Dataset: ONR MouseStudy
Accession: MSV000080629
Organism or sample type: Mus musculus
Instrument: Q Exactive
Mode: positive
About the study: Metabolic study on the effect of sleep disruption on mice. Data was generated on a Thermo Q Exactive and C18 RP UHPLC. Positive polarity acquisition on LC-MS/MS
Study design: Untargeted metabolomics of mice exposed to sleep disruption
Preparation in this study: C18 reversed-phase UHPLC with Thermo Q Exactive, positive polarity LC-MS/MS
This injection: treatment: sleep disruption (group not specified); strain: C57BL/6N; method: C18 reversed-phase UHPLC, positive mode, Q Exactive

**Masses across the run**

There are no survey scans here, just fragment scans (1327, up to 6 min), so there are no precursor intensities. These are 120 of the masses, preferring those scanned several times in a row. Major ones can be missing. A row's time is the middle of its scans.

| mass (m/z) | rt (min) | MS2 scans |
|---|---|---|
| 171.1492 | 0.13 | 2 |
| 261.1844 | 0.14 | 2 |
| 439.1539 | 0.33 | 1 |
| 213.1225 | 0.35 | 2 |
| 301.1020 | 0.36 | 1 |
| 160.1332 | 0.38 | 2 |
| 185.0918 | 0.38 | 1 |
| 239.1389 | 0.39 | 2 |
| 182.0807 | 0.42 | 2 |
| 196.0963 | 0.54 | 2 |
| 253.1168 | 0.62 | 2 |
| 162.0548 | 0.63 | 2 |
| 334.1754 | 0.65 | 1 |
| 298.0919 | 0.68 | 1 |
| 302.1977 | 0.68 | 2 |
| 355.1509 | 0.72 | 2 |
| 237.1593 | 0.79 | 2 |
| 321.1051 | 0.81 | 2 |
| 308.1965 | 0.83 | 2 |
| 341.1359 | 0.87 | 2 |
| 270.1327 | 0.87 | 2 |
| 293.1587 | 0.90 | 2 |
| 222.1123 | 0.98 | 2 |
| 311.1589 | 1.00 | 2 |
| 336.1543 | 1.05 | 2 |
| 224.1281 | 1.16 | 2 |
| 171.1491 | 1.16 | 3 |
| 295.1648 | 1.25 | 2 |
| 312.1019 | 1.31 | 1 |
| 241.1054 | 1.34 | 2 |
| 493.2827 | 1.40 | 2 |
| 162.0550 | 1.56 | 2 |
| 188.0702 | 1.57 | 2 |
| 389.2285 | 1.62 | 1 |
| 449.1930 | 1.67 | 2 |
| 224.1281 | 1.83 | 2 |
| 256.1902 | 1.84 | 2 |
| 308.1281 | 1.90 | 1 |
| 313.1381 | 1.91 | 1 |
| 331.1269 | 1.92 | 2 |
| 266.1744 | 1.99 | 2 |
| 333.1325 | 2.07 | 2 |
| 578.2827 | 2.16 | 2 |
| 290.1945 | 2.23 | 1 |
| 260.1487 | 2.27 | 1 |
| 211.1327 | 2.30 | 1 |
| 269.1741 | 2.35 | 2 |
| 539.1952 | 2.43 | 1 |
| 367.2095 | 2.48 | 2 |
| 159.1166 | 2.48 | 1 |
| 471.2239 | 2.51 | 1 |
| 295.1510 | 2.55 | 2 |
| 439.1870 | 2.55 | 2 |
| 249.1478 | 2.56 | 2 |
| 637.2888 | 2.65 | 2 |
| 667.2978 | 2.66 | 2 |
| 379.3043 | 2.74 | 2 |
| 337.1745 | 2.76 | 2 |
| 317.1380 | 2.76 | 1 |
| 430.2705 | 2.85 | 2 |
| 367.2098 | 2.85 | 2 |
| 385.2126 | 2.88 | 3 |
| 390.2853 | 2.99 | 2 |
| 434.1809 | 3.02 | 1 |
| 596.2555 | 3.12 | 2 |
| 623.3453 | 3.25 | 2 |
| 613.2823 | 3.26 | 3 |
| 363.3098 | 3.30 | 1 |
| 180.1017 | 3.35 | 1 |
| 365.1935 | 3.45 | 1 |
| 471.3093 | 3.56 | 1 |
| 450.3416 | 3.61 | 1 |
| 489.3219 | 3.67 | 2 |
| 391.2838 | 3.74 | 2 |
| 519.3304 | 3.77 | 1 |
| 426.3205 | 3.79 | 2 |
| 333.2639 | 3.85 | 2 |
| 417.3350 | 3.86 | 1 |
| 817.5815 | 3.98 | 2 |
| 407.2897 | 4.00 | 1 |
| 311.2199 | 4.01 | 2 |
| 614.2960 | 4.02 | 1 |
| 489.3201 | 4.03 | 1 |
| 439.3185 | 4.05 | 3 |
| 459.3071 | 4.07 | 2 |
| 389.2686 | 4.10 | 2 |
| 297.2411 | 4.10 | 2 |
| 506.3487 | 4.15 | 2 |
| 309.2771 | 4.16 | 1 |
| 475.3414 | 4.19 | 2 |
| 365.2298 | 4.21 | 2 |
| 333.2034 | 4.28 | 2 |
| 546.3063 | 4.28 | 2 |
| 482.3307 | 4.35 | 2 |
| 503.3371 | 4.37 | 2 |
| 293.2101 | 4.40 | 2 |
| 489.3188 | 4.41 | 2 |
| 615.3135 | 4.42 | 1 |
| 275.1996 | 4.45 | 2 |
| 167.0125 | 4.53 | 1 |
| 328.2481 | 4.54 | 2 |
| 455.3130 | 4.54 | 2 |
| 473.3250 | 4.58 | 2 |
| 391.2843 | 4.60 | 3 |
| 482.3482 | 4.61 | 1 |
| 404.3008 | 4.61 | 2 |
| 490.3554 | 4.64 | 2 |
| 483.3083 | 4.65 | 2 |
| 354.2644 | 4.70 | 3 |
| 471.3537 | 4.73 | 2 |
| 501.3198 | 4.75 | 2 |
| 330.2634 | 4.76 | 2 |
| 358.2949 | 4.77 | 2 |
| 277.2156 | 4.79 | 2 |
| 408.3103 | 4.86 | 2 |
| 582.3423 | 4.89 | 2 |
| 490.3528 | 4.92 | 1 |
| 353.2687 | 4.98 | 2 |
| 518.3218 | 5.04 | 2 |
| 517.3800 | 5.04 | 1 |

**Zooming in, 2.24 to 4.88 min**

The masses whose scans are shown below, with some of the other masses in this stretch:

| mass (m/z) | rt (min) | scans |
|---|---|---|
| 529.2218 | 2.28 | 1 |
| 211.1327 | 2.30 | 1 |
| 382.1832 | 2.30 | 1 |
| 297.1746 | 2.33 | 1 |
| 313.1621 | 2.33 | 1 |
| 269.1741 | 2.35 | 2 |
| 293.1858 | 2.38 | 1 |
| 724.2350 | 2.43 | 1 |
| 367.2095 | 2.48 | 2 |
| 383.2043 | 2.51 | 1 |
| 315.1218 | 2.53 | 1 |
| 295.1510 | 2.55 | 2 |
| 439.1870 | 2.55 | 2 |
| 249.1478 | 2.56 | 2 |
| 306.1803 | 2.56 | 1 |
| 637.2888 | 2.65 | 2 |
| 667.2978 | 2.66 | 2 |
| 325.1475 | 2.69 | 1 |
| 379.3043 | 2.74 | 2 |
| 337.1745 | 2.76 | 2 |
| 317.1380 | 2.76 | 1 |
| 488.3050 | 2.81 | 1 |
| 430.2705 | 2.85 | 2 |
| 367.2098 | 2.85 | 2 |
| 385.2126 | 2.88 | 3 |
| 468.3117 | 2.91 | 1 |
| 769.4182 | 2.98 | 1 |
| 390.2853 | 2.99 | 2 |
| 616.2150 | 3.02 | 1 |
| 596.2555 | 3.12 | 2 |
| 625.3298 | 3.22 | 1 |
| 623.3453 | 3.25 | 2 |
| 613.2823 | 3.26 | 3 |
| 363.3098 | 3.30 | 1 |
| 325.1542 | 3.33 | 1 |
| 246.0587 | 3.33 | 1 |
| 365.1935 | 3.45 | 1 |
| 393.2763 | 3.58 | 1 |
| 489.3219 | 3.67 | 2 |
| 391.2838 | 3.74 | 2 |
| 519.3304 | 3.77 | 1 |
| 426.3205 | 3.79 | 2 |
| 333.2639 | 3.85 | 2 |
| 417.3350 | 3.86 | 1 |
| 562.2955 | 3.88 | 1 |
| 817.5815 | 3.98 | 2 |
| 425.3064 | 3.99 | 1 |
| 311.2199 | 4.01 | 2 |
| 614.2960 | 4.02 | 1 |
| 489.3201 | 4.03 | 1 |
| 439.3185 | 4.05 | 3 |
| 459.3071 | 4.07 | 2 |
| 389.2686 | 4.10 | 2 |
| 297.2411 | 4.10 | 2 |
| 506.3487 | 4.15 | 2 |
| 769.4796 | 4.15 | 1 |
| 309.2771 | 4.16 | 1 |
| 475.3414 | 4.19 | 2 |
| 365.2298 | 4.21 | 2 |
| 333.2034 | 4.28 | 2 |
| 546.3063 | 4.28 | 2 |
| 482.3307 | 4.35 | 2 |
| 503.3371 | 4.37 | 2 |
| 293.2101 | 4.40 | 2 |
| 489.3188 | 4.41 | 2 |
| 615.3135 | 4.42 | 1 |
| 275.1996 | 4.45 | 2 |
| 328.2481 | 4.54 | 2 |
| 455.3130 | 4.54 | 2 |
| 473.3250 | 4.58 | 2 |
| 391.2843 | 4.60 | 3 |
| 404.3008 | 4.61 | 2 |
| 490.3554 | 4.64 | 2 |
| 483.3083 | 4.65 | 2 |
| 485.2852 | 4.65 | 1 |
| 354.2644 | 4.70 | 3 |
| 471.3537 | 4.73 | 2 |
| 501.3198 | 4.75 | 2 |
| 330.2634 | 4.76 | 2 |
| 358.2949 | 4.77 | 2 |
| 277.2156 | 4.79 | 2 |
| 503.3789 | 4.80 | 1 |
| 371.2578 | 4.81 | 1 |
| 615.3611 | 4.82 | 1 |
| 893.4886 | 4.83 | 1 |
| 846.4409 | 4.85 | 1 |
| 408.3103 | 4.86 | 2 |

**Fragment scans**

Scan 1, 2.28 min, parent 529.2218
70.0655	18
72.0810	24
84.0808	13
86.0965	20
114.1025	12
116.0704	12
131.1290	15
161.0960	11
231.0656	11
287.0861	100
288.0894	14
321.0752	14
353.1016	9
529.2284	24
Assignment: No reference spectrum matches. No confident formula. Small ions: 131.1290 C5H15N4+, 116.0704 C5H10NO2+, 86.0965 C5H12N+, 84.0808 C5H10N+, 72.0810 C4H10N+, 70.0655 C4H8N+. Possible markers: 70.0655 (proline immonium).

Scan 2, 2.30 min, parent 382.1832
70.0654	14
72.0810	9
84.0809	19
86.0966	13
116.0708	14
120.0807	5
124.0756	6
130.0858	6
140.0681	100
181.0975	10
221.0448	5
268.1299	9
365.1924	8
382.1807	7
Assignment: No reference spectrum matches. No confident formula. Small ions: 120.0807 C8H10N+, 116.0708 C5H10NO2+, 86.0966 C5H12N+, 84.0809 C5H10N+, 72.0810 C4H10N+, 70.0654 C4H8N+. Possible markers: 84.0809 (lysine or pipecolate immonium).

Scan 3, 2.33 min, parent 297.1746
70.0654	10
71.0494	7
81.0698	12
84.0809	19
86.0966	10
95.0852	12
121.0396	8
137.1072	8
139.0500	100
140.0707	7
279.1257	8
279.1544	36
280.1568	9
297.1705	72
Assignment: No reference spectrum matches. No confident formula. Small ions: 137.1072 C8H13N2+, 95.0852 C7H11+, 86.0966 C5H12N+, 84.0809 C5H10N+, 81.0698 C6H9+, 71.0494 C4H7O+, 70.0654 C4H8N+. Possible markers: 84.0809 (lysine or pipecolate immonium).

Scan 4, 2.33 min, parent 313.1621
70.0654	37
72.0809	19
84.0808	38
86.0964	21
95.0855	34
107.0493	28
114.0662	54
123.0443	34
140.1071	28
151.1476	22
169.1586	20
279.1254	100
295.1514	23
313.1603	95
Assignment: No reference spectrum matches. No confident formula. Precursor loses H2O to 295.1514. Small ions: 151.1476 C11H19+, 95.0855 C7H11+, 86.0964 C5H12N+, 84.0808 C5H10N+, 72.0809 C4H10N+, 70.0654 C4H8N+. Possible markers: 86.0964 (leucine or isoleucine immonium), 84.0808 (lysine or pipecolate immonium), 70.0654 (proline immonium).

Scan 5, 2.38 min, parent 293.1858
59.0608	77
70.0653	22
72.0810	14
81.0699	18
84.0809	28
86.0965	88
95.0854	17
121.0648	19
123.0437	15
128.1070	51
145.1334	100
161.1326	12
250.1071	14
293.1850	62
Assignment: Ion formula probably C16H25N2O3+.
Assigned peaks:
  293.1850 C16H25N2O3+ (precursor)
  161.1326 C12H17+ (C4H8N2O3 lost)
  145.1334 C7H17N2O+ (C9H8O2 lost)
  128.1070 C7H14NO+ (C9H11NO2 lost)
  123.0437 C7H7O2+ (C9H18N2O lost)
  121.0648 C8H9O+ (C8H16N2O2 lost)
  95.0854 C7H11+ (C9H14N2O3 lost)
  86.0965 C5H12N+
  84.0809 C5H10N+
  81.0699 C6H9+
  72.0810 C4H10N+
  70.0653 C4H8N+
  59.0608 C2H7N2+

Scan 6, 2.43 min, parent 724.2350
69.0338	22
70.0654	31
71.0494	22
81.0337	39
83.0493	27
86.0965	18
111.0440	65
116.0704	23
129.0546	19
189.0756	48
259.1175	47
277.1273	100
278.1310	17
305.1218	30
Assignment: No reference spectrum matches. Tentative formulas, best first: C22H46NO25+, score 0.10. Small ions: 116.0704 C5H10NO2+, 86.0965 C5H12N+, 71.0494 C4H7O+, 70.0654 C4H8N+, 69.0338 C4H5O+. Possible markers: 86.0965 (leucine or isoleucine immonium), 70.0654 (proline immonium).

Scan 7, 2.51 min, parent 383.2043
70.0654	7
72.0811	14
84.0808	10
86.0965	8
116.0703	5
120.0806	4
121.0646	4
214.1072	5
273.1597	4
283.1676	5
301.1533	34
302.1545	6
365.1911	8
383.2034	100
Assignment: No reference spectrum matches. Tentative formulas, best first: C14H32N4O6P+, score 0.11. Small ions: 120.0806 C8H10N+, 116.0703 C5H10NO2+, 86.0965 C5H12N+, 84.0808 C5H10N+, 72.0811 C4H10N+, 70.0654 C4H8N+. Possible markers: 86.0965 (leucine or isoleucine immonium), 84.0808 (lysine or pipecolate immonium), 70.0654 (proline immonium).

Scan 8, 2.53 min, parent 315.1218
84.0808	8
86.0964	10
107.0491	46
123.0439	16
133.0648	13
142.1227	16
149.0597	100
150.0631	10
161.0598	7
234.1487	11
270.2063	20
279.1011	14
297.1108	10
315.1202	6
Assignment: Likely formula C18H18O5 ([M+H]+, ion C18H19O5+).
Possible structures for C18H18O5 [M+H]+ (probability):
  5-Hydroxyenterolactone, O=C1OCC(Cc2cccc(O)c2)C1Cc1cc(O)cc(O)c1 10%
  4-Hydroxyenterolactone, O=C1OCC(Cc2cccc(O)c2)C1Cc1ccc(O)c(O)c1 6%
  4'-Hydroxyenterolactone, O=C1OCC(Cc2ccc(O)c(O)c2)C1Cc1cccc(O)c1 4%
  6'-Hydroxyenterolactone, O=C1OCC(Cc2cc(O)ccc2O)C1Cc1cccc(O)c1 3%
  other 77%
Assigned peaks:
  315.1202 C18H19O5+ (precursor)
  297.1108 C18H17O4+ (H2O lost)
  279.1011 C18H15O3+ (2 H2O lost)
  161.0598 C10H9O2+ (C8H10O3 lost)
  149.0597 C9H9O2+ (C9H10O3 lost)
  133.0648 C9H9O+ (C9H10O4 lost)
  123.0439 C7H7O2+ (C11H12O3 lost)
  107.0491 C7H7O+

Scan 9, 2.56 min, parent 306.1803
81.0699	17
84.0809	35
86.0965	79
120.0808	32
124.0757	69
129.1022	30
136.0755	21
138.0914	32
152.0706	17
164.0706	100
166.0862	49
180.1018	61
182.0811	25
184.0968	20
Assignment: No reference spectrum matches. Tentative formulas, best first: C16H24N3O3+, score 0.37. Small ions: 120.0808 C8H10N+, 86.0965 C5H12N+, 84.0809 C5H10N+, 81.0699 C6H9+. Possible markers: 120.0808 (phenylalanine immonium), 86.0965 (leucine or isoleucine immonium), 84.0809 (lysine or pipecolate immonium).

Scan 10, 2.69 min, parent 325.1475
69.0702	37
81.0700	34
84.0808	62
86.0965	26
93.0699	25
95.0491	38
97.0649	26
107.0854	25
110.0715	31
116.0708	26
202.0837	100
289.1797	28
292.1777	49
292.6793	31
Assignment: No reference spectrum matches. No confident formula. Small ions: 116.0708 C5H10NO2+, 107.0854 C8H11+, 93.0699 C7H9+, 86.0965 C5H12N+, 84.0808 C5H10N+, 81.0700 C6H9+, 69.0702 C5H9+. Possible markers: 86.0965 (leucine or isoleucine immonium), 84.0808 (lysine or pipecolate immonium).

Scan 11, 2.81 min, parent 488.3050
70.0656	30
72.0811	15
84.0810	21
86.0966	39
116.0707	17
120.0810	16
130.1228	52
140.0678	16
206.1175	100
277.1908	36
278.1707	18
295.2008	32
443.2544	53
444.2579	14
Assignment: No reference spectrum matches. No confident formula. Small ions: 120.0810 C8H10N+, 116.0707 C5H10NO2+, 86.0966 C5H12N+, 84.0810 C5H10N+, 72.0811 C4H10N+, 70.0656 C4H8N+. Possible markers: 120.0810 (phenylalanine immonium), 86.0966 (leucine or isoleucine immonium), 84.0810 (lysine or pipecolate immonium).

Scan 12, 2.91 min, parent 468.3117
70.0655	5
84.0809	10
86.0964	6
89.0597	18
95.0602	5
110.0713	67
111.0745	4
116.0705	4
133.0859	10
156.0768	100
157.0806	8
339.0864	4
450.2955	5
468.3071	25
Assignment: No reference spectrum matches. No confident formula. Small ions: 89.0597 C4H9O2+, 86.0964 C5H12N+, 84.0809 C5H10N+. Possible markers: 89.0597 (polyethylene glycol unit).

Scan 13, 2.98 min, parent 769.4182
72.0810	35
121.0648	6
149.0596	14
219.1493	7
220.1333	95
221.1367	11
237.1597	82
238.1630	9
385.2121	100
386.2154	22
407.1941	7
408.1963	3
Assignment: Ion formula probably C44H57N4O8+.
Assigned peaks:
  385.2121 C22H29N2O4+
  237.1597 C13H21N2O2+
  220.1333 C13H18NO2+
  219.1493 C13H19N2O+
  149.0596 C9H9O2+
  121.0648 C8H9O+
  72.0810 C4H10N+

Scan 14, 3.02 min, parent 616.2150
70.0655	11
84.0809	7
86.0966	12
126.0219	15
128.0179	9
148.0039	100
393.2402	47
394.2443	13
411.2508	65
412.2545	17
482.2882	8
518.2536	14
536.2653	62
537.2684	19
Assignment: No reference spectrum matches. No confident formula. Small ions: 86.0966 C5H12N+, 84.0809 C5H10N+, 70.0655 C4H8N+.

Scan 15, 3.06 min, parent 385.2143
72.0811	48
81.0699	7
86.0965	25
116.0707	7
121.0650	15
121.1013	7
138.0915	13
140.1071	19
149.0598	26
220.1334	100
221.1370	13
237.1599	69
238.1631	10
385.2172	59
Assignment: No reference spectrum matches. Tentative formulas, best first: C19H33N2O4S+, score 0.25. Small ions: 116.0707 C5H10NO2+, 86.0965 C5H12N+, 81.0699 C6H9+, 72.0811 C4H10N+. Possible markers: 86.0965 (leucine or isoleucine immonium).

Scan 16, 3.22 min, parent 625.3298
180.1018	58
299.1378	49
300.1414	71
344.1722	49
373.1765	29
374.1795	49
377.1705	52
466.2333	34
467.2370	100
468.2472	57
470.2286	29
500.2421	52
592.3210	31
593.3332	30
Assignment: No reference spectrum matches. No confident formula.

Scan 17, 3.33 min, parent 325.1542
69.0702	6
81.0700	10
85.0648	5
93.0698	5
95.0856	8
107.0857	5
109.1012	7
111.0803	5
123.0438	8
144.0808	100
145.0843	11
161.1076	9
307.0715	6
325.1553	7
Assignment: Likely formula C19H20N2O3 ([M+H]+, ion C19H21N2O3+). Class: Indoles and derivatives.
Possible structures for C19H20N2O3 [M+H]+ (probability):
  O=C(CCc1ccc(O)c(O)c1)NCCc1c[nH]c2ccccc12 (in silico) 21%
  other 79%
Assigned peaks:
  325.1553 C19H21N2O3+ (precursor)
  161.1076 C10H13N2+ (C9H8O3 lost)
  144.0808 C10H10N+ (C9H11NO3 lost)
  123.0438 C7H7O2+
  111.0803 C7H11O+
  109.1012 C8H13+
  107.0857 C8H11+
  95.0856 C7H11+
  93.0698 C7H9+
  85.0648 C5H9O+
  81.0700 C6H9+
  69.0702 C5H9+

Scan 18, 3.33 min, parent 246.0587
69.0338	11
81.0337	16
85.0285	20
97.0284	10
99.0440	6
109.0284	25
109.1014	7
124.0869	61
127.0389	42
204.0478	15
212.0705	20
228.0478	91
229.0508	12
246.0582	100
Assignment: Likely formula C13H11NO2S ([M+H]+, ion C13H12NO2S+).
Assigned peaks:
  246.0582 C13H12NO2S+ (precursor)
  228.0478 C13H10NOS+ (H2O lost)
  212.0705 C13H10NO2+ (H2S lost)
  204.0478 C11H10NOS+ (C2H2O lost)
  109.0284 C6H5O2+ (C7H7NS lost)
  99.0440 C5H7O2+ (C8H5NS lost)
  97.0284 C5H5O2+ (C8H7NS lost)
  85.0285 C4H5O2+ (C9H7NS lost)
  81.0337 C5H5O+ (C8H7NOS lost)
  69.0338 C4H5O+ (C9H7NOS lost)

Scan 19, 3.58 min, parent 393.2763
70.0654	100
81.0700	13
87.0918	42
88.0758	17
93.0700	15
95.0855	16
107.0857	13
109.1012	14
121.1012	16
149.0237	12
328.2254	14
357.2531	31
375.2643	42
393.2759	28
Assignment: Likely formula C22H36N2O4 ([M+H]+, ion C22H37N2O4+).
Assigned peaks:
  393.2759 C22H37N2O4+ (precursor)
  375.2643 C22H35N2O3+ (H2O lost)
  357.2531 C22H33N2O2+ (2 H2O lost)
  328.2254 C21H30NO2+
  149.0237 C8H5O3+
  109.1012 C8H13+
  107.0857 C8H11+
  95.0855 C7H11+
  93.0700 C7H9+
  88.0758 C4H10NO+
  87.0918 C4H11N2+
  81.0700 C6H9+
  70.0654 C4H8N+

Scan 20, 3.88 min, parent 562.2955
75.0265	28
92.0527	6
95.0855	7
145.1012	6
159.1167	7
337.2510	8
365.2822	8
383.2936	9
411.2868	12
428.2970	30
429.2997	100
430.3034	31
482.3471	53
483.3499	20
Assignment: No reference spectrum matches. No confident formula. Small ions: 159.1167 C12H15+, 145.1012 C11H13+, 95.0855 C7H11+.

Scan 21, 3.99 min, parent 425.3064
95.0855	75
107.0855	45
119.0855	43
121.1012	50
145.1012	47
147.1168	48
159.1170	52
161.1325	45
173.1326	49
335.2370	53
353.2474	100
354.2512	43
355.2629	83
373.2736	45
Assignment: Ion formula probably C28H41O3+.
Possible structures for C28H44O5 [M+H-2H2O]+ (probability):
  CC(CCC(=O)OCC=CCO)C1CCC2C3CC(=O)C4CC(O)CCC4(C)C3CCC12C 13%
  CC(CCC(=O)OCC#CCO)C1CCC2C3C(O)CC4CC(O)CCC4(C)C3CCC12C (in silico) 3%
  other 84%
Assigned peaks:
  373.2736 C24H37O3+ (C4H4 lost)
  355.2629 C24H35O2+ (C4H6O lost)
  353.2474 C24H33O2+ (C4H8O lost)
  335.2370 C24H31O+ (C4H10O2 lost)
  173.1326 C13H17+
  161.1325 C12H17+
  159.1170 C12H15+
  147.1168 C11H15+
  145.1012 C11H13+
  119.0855 C9H11+
  107.0855 C8H11+
  95.0855 C7H11+

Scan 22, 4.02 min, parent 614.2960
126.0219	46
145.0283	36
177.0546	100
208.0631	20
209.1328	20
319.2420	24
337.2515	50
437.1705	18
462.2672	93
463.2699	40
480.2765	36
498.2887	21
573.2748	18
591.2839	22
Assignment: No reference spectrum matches. No confident formula.

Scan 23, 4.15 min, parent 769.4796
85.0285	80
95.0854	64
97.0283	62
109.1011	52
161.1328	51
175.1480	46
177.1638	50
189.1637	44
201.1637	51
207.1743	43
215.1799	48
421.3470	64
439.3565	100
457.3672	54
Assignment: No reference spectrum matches. No confident formula. Small ions: 161.1328 C12H17+, 109.1011 C8H13+, 95.0854 C7H11+, 85.0285 C4H5O2+.

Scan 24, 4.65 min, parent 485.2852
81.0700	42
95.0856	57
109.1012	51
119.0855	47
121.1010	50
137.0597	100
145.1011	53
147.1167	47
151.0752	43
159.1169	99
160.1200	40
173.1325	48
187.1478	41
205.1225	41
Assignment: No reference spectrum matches. Tentative formulas, best first: C22H46O9P+, score 0.21; C24H41N2O8+, score 0.17. Small ions: 173.1325 C13H17+, 159.1169 C12H15+, 147.1167 C11H15+, 145.1011 C11H13+, 119.0855 C9H11+, 109.1012 C8H13+, 95.0856 C7H11+, 81.0700 C6H9+.

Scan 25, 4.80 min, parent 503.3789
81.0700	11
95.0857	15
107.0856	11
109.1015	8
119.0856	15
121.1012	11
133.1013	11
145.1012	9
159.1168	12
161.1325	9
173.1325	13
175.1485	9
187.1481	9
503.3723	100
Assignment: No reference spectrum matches. Tentative formulas, best first: C25H51N4O6+, score 0.08. Small ions: 173.1325 C13H17+, 161.1325 C12H17+, 159.1168 C12H15+, 145.1012 C11H13+, 119.0856 C9H11+, 109.1015 C8H13+, 107.0856 C8H11+, 95.0857 C7H11+, 81.0700 C6H9+.

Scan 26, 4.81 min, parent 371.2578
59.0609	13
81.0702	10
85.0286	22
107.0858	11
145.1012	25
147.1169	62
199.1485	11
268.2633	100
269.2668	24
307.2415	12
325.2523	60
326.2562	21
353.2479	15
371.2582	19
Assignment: Composition C24H35O3+; not identified further.
Possible structures for C24H36O4 [M+H-H2O]+ (probability):
  3,12-Diketocholanic acid, CC(CCC(=O)O)C1CCC2C3CCC4CC(=O)CCC4(C)C3CC(=O)C12C 42%
  other 58%
Assigned peaks:
  371.2582 C24H35O3+ (precursor)
  353.2479 C24H33O2+ (H2O lost)
  325.2523 C23H33O+ (CH2O2 lost)
  307.2415 C23H31+ (CH2O2 + H2O lost)
  199.1485 C15H19+ (C9H16O3 lost)
  147.1169 C11H15+
  145.1012 C11H13+
  107.0858 C8H11+
  85.0286 C4H5O2+
  81.0702 C6H9+

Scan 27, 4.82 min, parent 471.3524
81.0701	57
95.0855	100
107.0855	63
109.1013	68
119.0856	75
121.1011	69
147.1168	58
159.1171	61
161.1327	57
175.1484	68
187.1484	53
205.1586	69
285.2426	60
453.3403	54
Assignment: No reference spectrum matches. Tentative formulas, best first: C24H47N4O5+, score 0.42. Precursor loses H2O to 453.3403. Small ions: 161.1327 C12H17+, 159.1171 C12H15+, 147.1168 C11H15+, 119.0856 C9H11+, 109.1013 C8H13+, 107.0855 C8H11+, 95.0855 C7H11+, 81.0701 C6H9+.

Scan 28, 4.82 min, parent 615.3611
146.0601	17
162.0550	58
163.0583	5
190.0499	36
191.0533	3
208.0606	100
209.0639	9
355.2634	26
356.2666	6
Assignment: Ion formula probably C34H51N2O8+.
Assigned peaks:
  355.2634 C24H35O2+
  208.0606 C10H10NO4+
  190.0499 C10H8NO3+
  162.0550 C9H8NO2+
  146.0601 C9H8NO+

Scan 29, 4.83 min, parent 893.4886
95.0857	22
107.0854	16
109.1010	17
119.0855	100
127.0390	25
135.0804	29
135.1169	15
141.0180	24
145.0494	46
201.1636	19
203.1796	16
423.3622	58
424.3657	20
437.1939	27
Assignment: Ion formula probably C47H73O16+.
Assigned peaks:
  437.1939 C26H29O6+
  423.3622 C30H47O+
  203.1796 C15H23+
  201.1636 C15H21+
  145.0494 C6H9O4+
  141.0180 C6H5O4+
  135.1169 C10H15+
  135.0804 C9H11O+
  127.0390 C6H7O3+
  119.0855 C9H11+
  109.1010 C8H13+
  107.0854 C8H11+
  95.0857 C7H11+

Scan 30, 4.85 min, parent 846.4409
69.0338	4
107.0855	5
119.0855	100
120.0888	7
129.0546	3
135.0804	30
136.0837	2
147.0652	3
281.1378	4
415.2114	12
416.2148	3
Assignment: Ion formula probably C48H64NO12+. This ion alone may not settle the call.
Assigned peaks:
  415.2114 C24H31O6+
  281.1378 C15H21O5+
  135.0804 C9H11O+
  119.0855 C9H11+
  107.0855 C8H11+

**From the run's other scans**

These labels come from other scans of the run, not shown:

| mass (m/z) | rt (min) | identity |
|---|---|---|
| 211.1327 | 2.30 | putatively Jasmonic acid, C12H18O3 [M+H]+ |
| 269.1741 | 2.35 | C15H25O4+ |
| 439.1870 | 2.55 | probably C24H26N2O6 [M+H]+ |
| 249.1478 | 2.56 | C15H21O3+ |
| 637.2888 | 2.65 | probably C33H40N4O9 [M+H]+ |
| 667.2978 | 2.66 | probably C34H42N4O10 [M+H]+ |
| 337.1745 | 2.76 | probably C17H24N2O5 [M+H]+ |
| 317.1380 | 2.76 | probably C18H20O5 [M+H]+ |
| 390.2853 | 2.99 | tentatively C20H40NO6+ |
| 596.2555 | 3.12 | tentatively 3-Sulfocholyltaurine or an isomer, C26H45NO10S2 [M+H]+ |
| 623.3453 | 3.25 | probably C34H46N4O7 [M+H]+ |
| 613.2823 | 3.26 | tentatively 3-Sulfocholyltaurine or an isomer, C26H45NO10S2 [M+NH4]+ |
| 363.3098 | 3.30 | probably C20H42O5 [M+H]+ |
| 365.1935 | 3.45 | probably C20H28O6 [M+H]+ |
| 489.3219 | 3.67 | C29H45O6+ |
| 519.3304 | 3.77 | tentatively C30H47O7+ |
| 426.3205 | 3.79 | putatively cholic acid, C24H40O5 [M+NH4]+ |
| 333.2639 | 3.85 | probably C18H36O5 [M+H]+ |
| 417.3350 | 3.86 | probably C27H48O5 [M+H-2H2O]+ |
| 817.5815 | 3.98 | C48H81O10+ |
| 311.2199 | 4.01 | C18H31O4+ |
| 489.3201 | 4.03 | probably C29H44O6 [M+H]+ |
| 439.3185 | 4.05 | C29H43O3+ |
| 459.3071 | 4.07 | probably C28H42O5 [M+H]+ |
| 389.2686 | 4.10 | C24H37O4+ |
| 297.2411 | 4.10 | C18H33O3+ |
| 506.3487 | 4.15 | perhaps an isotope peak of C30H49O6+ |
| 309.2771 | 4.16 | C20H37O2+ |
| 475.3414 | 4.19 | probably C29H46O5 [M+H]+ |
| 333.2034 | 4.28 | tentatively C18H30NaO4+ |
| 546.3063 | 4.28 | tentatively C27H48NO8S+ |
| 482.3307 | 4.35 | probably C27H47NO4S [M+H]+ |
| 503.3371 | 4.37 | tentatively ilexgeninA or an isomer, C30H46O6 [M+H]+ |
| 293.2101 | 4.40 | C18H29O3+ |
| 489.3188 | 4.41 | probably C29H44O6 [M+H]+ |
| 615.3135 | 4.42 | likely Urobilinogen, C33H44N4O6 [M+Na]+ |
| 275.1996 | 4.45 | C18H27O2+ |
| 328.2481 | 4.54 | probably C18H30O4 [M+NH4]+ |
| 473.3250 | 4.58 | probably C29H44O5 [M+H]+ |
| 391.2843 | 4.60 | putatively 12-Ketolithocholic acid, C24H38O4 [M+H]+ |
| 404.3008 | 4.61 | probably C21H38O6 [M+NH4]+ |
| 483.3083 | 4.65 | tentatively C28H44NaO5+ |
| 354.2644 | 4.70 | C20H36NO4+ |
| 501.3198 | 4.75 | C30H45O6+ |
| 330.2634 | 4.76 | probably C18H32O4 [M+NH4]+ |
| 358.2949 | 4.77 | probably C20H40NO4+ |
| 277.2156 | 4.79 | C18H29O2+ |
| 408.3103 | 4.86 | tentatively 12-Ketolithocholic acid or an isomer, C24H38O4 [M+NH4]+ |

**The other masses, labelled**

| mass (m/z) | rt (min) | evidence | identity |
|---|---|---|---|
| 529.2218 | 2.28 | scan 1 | not assigned |
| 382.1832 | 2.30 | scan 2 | not assigned |
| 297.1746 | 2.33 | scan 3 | not assigned |
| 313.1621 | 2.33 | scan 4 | not assigned |
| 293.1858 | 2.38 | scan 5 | tentatively C16H25N2O3+ |
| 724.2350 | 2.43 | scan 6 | not assigned |
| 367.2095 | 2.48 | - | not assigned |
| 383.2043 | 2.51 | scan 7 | not assigned |
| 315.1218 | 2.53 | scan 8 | probably C18H18O5 [M+H]+ |
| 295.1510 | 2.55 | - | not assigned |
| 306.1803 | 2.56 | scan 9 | not assigned |
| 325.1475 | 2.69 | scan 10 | not assigned |
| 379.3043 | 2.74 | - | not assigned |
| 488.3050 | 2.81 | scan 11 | not assigned |
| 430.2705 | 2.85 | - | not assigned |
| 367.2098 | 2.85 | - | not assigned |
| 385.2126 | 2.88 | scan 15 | not assigned |
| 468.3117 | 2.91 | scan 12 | not assigned |
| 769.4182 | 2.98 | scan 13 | tentatively C44H57N4O8+ |
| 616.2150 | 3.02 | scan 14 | not assigned |
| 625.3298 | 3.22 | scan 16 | not assigned |
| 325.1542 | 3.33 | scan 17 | probably C19H20N2O3 [M+H]+ |
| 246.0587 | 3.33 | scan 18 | probably C13H11NO2S [M+H]+ |
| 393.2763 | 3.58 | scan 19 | probably C22H36N2O4 [M+H]+ |
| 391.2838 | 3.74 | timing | probably [M+H-H2O]+ of the molecule that gives 426.3205 (putatively cholic acid) |
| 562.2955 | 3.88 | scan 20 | not assigned |
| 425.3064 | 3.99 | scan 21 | tentatively C28H41O3+ |
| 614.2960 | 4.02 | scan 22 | not assigned |
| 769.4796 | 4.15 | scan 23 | not assigned |
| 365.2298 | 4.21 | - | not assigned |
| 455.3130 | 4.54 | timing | probably [M+H-H2O]+ of the molecule that gives 473.3250 (C29H44O5) |
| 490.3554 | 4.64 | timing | probably [M+NH4]+ of the molecule that gives 473.3250 (C29H44O5) |
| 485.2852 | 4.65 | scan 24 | not assigned |
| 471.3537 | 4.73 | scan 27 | not assigned |
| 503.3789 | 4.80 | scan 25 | not assigned |
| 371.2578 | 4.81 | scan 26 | C24H35O3+ |
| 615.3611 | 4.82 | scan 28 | tentatively C34H51N2O8+ |
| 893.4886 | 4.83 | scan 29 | tentatively C47H73O16+ |
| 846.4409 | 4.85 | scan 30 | tentatively C48H64NO12+ |

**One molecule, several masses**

- At 3.79 min, 2 masses probably come from one molecule, putatively cholic acid (C24H40O5): 426.3205 [M+NH4]+ and 391.2838 [M+H-H2O]+.
- At 4.58 min, 3 masses probably come from one molecule, C29H44O5: 473.3250 [M+H]+, 490.3554 [M+NH4]+ and 455.3130 [M+H-H2O]+.